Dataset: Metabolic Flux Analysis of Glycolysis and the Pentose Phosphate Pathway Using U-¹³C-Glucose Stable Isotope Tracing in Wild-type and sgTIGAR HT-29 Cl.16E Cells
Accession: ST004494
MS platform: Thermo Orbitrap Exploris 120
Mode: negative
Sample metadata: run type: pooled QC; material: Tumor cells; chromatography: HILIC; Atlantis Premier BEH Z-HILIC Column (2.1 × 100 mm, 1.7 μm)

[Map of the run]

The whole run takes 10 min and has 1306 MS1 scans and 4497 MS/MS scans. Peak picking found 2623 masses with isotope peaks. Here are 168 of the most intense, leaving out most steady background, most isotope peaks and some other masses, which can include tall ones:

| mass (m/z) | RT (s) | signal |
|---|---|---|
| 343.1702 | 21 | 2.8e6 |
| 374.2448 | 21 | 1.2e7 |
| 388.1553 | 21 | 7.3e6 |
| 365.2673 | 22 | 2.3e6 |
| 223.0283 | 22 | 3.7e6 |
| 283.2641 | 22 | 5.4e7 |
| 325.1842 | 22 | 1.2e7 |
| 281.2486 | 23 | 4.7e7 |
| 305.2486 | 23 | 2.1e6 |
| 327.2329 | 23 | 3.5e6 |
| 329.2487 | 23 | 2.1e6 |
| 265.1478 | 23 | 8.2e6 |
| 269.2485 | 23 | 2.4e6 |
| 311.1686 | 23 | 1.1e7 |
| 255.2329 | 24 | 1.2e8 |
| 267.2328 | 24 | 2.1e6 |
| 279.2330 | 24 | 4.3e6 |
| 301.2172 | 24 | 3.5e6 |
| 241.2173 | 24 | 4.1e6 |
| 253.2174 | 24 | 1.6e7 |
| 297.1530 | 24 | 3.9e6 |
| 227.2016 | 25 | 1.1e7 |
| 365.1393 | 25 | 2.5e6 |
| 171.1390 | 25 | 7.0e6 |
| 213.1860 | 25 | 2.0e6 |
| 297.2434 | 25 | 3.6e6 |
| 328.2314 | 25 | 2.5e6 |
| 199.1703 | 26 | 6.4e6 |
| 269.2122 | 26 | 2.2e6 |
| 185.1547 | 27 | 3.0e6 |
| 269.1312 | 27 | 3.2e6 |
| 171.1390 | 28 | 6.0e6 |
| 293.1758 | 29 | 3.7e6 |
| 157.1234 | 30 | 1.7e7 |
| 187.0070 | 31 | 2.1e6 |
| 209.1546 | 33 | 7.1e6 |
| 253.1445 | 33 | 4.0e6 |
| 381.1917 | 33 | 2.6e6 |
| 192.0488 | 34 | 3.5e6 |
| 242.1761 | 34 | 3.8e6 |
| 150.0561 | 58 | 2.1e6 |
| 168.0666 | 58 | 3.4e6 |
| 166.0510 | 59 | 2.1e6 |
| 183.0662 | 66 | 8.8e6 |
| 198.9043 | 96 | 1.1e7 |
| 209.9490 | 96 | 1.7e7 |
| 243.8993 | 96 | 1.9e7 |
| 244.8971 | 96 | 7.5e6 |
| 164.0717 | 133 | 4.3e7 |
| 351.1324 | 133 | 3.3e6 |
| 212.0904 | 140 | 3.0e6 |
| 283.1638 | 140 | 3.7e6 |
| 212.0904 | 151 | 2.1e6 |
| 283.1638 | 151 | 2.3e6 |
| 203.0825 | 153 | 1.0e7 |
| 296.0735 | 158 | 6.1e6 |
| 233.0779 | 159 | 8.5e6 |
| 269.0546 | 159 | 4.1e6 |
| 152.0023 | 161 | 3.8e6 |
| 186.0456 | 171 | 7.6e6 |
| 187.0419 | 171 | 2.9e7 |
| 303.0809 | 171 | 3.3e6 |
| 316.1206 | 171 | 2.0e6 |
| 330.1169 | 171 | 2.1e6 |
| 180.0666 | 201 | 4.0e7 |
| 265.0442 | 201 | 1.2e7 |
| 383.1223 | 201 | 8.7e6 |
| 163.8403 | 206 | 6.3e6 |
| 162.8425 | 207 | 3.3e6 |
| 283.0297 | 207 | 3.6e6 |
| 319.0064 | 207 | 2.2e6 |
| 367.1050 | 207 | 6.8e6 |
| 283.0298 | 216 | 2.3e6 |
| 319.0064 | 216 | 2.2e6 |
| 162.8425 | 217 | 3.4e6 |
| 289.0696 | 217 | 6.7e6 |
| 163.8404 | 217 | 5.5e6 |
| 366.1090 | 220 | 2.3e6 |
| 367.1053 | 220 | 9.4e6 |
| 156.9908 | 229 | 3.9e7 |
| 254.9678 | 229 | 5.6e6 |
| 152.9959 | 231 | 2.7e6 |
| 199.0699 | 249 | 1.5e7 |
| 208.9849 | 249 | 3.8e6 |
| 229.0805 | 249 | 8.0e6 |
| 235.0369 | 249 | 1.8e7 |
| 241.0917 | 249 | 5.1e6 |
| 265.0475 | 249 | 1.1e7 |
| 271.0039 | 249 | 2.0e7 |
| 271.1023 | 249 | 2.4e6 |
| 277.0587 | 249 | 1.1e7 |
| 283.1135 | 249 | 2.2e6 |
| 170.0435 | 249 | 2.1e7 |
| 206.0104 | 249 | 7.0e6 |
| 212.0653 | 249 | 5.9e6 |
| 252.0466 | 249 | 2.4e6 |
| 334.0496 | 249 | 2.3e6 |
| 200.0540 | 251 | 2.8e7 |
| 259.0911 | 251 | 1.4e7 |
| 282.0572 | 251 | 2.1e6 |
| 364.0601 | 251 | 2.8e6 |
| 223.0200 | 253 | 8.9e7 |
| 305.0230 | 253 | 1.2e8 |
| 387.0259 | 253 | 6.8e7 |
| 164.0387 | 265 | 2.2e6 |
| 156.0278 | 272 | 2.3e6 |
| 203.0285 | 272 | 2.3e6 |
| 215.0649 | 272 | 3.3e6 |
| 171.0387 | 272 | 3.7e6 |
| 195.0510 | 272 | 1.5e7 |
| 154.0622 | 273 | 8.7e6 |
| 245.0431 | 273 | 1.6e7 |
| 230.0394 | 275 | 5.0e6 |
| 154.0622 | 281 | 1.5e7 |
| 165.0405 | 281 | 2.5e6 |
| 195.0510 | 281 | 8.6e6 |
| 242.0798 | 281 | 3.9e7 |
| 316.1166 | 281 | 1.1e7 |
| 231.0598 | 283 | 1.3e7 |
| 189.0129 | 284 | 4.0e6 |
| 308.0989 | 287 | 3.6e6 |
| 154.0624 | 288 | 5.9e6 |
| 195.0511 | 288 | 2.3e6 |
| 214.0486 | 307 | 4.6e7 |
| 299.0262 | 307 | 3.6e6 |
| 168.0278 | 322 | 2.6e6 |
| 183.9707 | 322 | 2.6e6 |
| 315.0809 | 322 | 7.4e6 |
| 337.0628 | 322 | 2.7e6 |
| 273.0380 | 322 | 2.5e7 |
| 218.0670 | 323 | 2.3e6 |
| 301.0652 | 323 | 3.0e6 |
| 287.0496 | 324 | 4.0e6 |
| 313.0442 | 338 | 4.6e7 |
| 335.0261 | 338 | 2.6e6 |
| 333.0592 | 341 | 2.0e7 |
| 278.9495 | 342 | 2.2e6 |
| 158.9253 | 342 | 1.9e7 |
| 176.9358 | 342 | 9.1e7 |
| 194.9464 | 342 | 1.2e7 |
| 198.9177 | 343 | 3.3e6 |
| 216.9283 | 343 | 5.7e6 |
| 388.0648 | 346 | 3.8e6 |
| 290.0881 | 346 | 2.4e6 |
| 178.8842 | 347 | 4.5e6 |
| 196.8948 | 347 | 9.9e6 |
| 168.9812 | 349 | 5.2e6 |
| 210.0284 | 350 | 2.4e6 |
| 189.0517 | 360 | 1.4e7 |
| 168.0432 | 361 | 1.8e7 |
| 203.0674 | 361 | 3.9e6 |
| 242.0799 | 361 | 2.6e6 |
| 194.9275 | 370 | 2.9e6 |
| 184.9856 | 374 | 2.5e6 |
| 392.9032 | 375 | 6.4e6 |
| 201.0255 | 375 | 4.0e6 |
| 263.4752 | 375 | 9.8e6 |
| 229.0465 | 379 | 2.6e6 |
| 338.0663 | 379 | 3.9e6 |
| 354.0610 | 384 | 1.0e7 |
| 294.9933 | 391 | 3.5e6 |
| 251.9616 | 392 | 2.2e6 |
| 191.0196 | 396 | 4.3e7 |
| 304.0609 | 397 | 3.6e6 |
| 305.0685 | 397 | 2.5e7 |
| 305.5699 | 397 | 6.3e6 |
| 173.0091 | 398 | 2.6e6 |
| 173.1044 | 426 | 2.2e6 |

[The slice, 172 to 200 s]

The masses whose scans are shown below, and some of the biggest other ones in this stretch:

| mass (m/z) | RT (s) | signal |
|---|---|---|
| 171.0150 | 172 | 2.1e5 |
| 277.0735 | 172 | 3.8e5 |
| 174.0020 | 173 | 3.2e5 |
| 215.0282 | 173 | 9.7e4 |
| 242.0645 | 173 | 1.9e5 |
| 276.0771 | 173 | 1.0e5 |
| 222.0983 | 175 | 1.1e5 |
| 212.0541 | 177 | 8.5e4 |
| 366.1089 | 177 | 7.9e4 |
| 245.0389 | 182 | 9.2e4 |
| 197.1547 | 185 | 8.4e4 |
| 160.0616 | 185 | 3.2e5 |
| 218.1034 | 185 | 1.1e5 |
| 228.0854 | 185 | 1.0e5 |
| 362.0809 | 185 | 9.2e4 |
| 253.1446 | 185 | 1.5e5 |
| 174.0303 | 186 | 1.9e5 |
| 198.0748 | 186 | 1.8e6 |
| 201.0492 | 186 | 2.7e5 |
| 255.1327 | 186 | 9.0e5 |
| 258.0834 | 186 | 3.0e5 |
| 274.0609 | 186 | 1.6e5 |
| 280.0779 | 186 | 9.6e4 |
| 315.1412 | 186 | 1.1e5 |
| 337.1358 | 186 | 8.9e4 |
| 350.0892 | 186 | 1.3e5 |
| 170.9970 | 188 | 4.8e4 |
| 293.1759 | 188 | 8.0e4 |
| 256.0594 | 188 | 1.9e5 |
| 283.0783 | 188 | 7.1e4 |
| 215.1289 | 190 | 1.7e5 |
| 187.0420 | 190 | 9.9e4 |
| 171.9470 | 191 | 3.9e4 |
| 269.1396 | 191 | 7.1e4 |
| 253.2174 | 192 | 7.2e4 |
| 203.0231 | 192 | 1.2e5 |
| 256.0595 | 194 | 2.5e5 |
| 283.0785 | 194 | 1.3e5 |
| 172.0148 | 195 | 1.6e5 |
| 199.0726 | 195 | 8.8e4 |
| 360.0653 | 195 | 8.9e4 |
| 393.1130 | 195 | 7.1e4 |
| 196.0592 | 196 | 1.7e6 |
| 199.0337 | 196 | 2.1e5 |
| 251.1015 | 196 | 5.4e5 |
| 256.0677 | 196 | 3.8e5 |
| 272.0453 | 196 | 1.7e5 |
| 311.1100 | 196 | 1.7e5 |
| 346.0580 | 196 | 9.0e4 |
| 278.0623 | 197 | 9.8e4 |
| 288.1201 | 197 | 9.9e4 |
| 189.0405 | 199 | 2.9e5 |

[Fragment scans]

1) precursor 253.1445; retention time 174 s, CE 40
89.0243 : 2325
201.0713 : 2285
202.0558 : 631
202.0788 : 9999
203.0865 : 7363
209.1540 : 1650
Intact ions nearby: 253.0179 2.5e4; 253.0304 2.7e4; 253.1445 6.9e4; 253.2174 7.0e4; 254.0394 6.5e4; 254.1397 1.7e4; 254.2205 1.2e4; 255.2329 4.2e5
Low-mass fragments fit 89.0243 C3H5O3-. Formula: undetermined. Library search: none. The spectrum may be mixed.

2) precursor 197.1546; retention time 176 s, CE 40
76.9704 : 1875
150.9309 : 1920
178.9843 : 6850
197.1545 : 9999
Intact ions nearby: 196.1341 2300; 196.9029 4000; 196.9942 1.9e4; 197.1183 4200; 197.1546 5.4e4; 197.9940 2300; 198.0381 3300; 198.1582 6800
The ion is C12H21O2-.

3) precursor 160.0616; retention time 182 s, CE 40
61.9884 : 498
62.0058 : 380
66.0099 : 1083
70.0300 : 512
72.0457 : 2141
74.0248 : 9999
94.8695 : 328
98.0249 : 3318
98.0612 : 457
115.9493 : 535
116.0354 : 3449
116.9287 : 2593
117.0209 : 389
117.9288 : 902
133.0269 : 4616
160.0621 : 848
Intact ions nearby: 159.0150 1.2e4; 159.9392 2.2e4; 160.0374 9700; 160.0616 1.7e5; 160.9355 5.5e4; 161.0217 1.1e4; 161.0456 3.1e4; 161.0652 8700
The ion is C6H10NO4-.
Fragment ions:
70.0300: C3H4NO- (loss of C3H6O3)
72.0457: C3H6NO- (loss of C3H4O3)
74.0248: C2H4NO2- (loss of C4H6O2)
98.0249: C4H4NO2- (loss of C2H6O2)
98.0612: C5H8NO- (loss of CH2O3)
116.0354: C4H6NO3- (loss of C2H4O)
160.0621: C6H10NO4- (precursor)

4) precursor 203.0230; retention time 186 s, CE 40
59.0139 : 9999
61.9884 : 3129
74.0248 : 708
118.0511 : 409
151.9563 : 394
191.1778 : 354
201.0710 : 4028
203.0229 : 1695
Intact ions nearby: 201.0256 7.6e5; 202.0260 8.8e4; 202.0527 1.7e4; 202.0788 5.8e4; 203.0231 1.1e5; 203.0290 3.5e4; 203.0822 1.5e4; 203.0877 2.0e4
Low-mass fragments fit 74.0248 C2H4NO2-, 59.0139 C2H3O2-. Formula: undetermined. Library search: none.

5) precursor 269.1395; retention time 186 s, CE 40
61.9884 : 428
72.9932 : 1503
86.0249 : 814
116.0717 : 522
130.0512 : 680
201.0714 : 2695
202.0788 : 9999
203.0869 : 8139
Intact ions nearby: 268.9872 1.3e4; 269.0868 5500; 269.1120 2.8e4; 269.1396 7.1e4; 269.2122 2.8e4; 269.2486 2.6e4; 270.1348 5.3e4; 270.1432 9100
Low-mass fragments fit 116.0717 C5H10NO2-, 72.9932 C2HO3-. Formula: undetermined. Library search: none. The spectrum may be mixed.

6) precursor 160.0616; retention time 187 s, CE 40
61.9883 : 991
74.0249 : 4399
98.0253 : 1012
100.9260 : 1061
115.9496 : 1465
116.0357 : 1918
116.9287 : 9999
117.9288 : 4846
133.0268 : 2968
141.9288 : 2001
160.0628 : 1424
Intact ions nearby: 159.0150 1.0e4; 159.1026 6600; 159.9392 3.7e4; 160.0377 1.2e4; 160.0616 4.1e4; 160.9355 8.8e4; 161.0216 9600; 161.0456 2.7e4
The ion is C6H10NO4-. Much of the strong signal is not assigned to this ion. The spectrum may be mixed.

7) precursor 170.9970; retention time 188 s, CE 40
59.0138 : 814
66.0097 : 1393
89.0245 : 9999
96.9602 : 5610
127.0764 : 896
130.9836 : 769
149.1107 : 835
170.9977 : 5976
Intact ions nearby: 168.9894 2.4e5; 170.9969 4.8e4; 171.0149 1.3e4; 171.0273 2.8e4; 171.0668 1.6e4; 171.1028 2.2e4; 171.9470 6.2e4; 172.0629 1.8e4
The ion is C3H7O6S-.
Fragment ions:
59.0138: C2H3O2-
89.0245: C3H5O3- (loss of H2O3S)
96.9602: HO4S- (loss of C3H6O2)
170.9977: C3H7O6S- (precursor)

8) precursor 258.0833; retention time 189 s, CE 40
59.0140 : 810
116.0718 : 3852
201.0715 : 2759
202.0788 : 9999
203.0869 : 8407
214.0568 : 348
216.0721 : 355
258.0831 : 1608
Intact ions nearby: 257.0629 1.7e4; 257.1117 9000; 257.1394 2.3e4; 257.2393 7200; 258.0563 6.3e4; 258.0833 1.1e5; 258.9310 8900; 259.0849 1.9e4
Low-mass fragments fit 59.0140 C2H3O2-. Formula: undetermined. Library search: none.

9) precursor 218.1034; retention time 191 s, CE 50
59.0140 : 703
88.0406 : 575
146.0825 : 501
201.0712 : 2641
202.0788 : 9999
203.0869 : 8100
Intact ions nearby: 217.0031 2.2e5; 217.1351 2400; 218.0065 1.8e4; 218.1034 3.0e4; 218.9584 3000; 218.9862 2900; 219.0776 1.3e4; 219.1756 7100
The ion is C9H16NO5-. Much of the strong signal is not assigned to this ion.

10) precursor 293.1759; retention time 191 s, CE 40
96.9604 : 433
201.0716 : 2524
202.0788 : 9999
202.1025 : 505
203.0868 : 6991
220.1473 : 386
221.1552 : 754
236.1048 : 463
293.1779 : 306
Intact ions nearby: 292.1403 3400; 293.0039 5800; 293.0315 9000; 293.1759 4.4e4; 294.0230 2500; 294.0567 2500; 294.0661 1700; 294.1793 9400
Best ion formula, uncertain: C17H25O4-. Much of the strong signal is not assigned to this ion.

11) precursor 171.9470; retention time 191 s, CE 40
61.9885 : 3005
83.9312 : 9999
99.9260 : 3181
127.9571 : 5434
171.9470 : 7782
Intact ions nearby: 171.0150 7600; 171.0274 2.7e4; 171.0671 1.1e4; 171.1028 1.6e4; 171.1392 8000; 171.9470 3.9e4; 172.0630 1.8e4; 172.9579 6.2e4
Likely inorganic or metal-containing ion.

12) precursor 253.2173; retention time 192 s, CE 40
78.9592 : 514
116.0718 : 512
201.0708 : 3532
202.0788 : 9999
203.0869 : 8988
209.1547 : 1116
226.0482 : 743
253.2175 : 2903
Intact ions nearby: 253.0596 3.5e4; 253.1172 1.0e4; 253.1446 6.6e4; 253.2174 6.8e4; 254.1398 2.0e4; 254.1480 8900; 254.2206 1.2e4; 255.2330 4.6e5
Likely formula C16H30O2 ([M-H]-, ion C16H29O2-). Much of the strong signal is not assigned to this ion. The spectrum may be mixed.

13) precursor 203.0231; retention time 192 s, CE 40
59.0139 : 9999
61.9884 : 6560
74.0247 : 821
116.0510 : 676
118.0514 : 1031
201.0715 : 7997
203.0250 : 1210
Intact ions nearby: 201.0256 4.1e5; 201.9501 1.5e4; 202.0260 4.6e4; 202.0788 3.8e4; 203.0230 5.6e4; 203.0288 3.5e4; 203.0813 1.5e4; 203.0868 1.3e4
Low-mass fragments fit 74.0247 C2H4NO2-, 59.0139 C2H3O2-. Formula: undetermined. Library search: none. The spectrum may be mixed.

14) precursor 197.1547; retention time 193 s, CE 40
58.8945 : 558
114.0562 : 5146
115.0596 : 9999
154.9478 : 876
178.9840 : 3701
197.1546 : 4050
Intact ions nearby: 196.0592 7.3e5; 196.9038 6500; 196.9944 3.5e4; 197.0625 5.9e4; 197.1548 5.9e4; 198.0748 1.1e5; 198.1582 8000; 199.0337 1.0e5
Best ion formula, uncertain: C12H21O2-. Much of the strong signal is not assigned to this ion. The spectrum may be mixed.

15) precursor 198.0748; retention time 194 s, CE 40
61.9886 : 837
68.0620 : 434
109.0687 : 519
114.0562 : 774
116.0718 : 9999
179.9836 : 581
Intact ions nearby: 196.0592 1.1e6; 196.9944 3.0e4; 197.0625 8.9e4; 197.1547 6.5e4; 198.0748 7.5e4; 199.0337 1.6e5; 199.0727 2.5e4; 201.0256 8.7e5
Likely formula C6H13NO2 ([M-H+HCOONa]-, ion C7H13NNaO4-). This ion alone may not settle the call.
Fragment ions:
114.0562: C5H8NO2- (loss of C2H5NaO2)
116.0718: C5H10NO2- (loss of C2H3NaO2)

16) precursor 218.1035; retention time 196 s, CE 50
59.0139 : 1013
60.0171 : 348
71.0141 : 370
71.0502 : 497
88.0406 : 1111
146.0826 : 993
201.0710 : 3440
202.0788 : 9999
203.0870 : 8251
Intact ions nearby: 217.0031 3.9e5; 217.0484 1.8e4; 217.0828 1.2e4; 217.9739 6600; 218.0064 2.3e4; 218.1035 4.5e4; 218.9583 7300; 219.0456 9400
The ion is C9H16NO5-. Much of the strong signal is not assigned to this ion.

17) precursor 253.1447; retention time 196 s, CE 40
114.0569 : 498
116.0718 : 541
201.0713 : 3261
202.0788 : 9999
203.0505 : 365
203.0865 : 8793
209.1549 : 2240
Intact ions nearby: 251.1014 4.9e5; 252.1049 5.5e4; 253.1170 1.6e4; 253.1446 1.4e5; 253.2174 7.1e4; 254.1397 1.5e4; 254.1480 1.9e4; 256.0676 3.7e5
Losses from the precursor: CO2 to 209.1549. Low-mass fragments fit 116.0718 C5H10NO2-. Formula: undetermined. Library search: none.

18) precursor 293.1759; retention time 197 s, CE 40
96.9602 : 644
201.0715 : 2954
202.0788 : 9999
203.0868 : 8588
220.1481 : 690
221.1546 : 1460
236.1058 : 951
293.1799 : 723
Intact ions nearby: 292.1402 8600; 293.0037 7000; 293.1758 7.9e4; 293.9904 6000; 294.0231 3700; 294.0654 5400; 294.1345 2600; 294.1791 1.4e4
Best ion formula, uncertain: C17H25O4-. Much of the strong signal is not assigned to this ion.

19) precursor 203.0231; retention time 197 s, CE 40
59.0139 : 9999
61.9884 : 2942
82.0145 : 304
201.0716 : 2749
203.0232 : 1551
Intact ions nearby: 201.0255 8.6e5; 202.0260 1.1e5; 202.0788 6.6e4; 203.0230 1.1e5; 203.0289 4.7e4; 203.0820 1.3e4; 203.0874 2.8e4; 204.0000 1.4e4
Low-mass fragments fit 59.0139 C2H3O2-. Tentative formulas, best first: C6H8N2O4P-, score 0.20; C4H11O7S-, score 0.10. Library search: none.

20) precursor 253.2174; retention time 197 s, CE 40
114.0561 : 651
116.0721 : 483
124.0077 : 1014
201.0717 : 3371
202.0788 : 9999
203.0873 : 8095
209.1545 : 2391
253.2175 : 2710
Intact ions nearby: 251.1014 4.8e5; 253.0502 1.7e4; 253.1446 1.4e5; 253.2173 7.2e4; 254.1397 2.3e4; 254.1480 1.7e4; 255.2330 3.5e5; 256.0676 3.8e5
Likely formula C16H30O2 ([M-H]-, ion C16H29O2-). Much of the strong signal is not assigned to this ion. The spectrum may be mixed.

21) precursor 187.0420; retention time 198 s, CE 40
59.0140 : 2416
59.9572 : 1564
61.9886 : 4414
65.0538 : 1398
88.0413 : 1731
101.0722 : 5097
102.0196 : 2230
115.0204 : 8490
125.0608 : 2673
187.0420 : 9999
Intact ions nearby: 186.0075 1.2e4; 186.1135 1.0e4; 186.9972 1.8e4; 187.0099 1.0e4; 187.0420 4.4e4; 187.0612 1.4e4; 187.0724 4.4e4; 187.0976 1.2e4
Low-mass fragments fit 125.0608 C7H9O2-, 59.0140 C2H3O2-. Formula: undetermined. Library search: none. The spectrum may be mixed.

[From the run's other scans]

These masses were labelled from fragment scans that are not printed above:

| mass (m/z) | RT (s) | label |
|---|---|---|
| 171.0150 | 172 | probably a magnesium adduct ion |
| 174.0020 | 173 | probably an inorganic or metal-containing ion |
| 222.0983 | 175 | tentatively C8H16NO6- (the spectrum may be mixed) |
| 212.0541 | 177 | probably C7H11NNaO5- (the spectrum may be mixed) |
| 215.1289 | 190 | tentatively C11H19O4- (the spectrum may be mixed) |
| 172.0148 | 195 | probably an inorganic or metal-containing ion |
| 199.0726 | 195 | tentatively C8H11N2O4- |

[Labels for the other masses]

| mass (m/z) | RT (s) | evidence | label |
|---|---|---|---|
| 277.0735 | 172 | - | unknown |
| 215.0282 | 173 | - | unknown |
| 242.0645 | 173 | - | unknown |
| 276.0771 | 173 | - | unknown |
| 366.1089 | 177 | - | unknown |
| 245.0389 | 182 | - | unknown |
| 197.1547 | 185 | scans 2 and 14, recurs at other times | probably C12H21O2- (perhaps background, or a peak's tail) |
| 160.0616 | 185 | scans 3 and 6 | C6H10NO4- |
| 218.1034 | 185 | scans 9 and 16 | probably C9H16NO5- (the spectrum may be mixed) |
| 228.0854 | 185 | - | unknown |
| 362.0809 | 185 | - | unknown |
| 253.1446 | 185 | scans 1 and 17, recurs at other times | unknown (perhaps background, or a peak's tail) |
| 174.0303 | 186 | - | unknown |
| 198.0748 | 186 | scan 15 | probably C6H13NO2 [M-H+HCOONa]- |
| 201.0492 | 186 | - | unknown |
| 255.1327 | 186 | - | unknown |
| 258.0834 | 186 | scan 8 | unknown |
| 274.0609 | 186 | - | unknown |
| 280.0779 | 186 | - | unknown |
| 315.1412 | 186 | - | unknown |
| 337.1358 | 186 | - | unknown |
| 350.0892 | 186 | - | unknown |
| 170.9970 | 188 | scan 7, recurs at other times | C3H7O6S- (perhaps background, or a peak's tail) |
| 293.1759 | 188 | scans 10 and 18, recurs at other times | tentatively C17H25O4- (the spectrum may be mixed) (perhaps background, or a peak's tail) |
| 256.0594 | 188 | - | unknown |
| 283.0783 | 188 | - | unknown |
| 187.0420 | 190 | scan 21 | unknown |
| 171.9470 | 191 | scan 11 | probably an inorganic or metal-containing ion |
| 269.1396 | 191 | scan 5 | unknown |
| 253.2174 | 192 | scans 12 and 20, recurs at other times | probably C16H30O2 [M-H]- (the spectrum may be mixed) (perhaps background, or a peak's tail) |
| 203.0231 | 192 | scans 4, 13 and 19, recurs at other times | unknown (perhaps background, or a peak's tail) |
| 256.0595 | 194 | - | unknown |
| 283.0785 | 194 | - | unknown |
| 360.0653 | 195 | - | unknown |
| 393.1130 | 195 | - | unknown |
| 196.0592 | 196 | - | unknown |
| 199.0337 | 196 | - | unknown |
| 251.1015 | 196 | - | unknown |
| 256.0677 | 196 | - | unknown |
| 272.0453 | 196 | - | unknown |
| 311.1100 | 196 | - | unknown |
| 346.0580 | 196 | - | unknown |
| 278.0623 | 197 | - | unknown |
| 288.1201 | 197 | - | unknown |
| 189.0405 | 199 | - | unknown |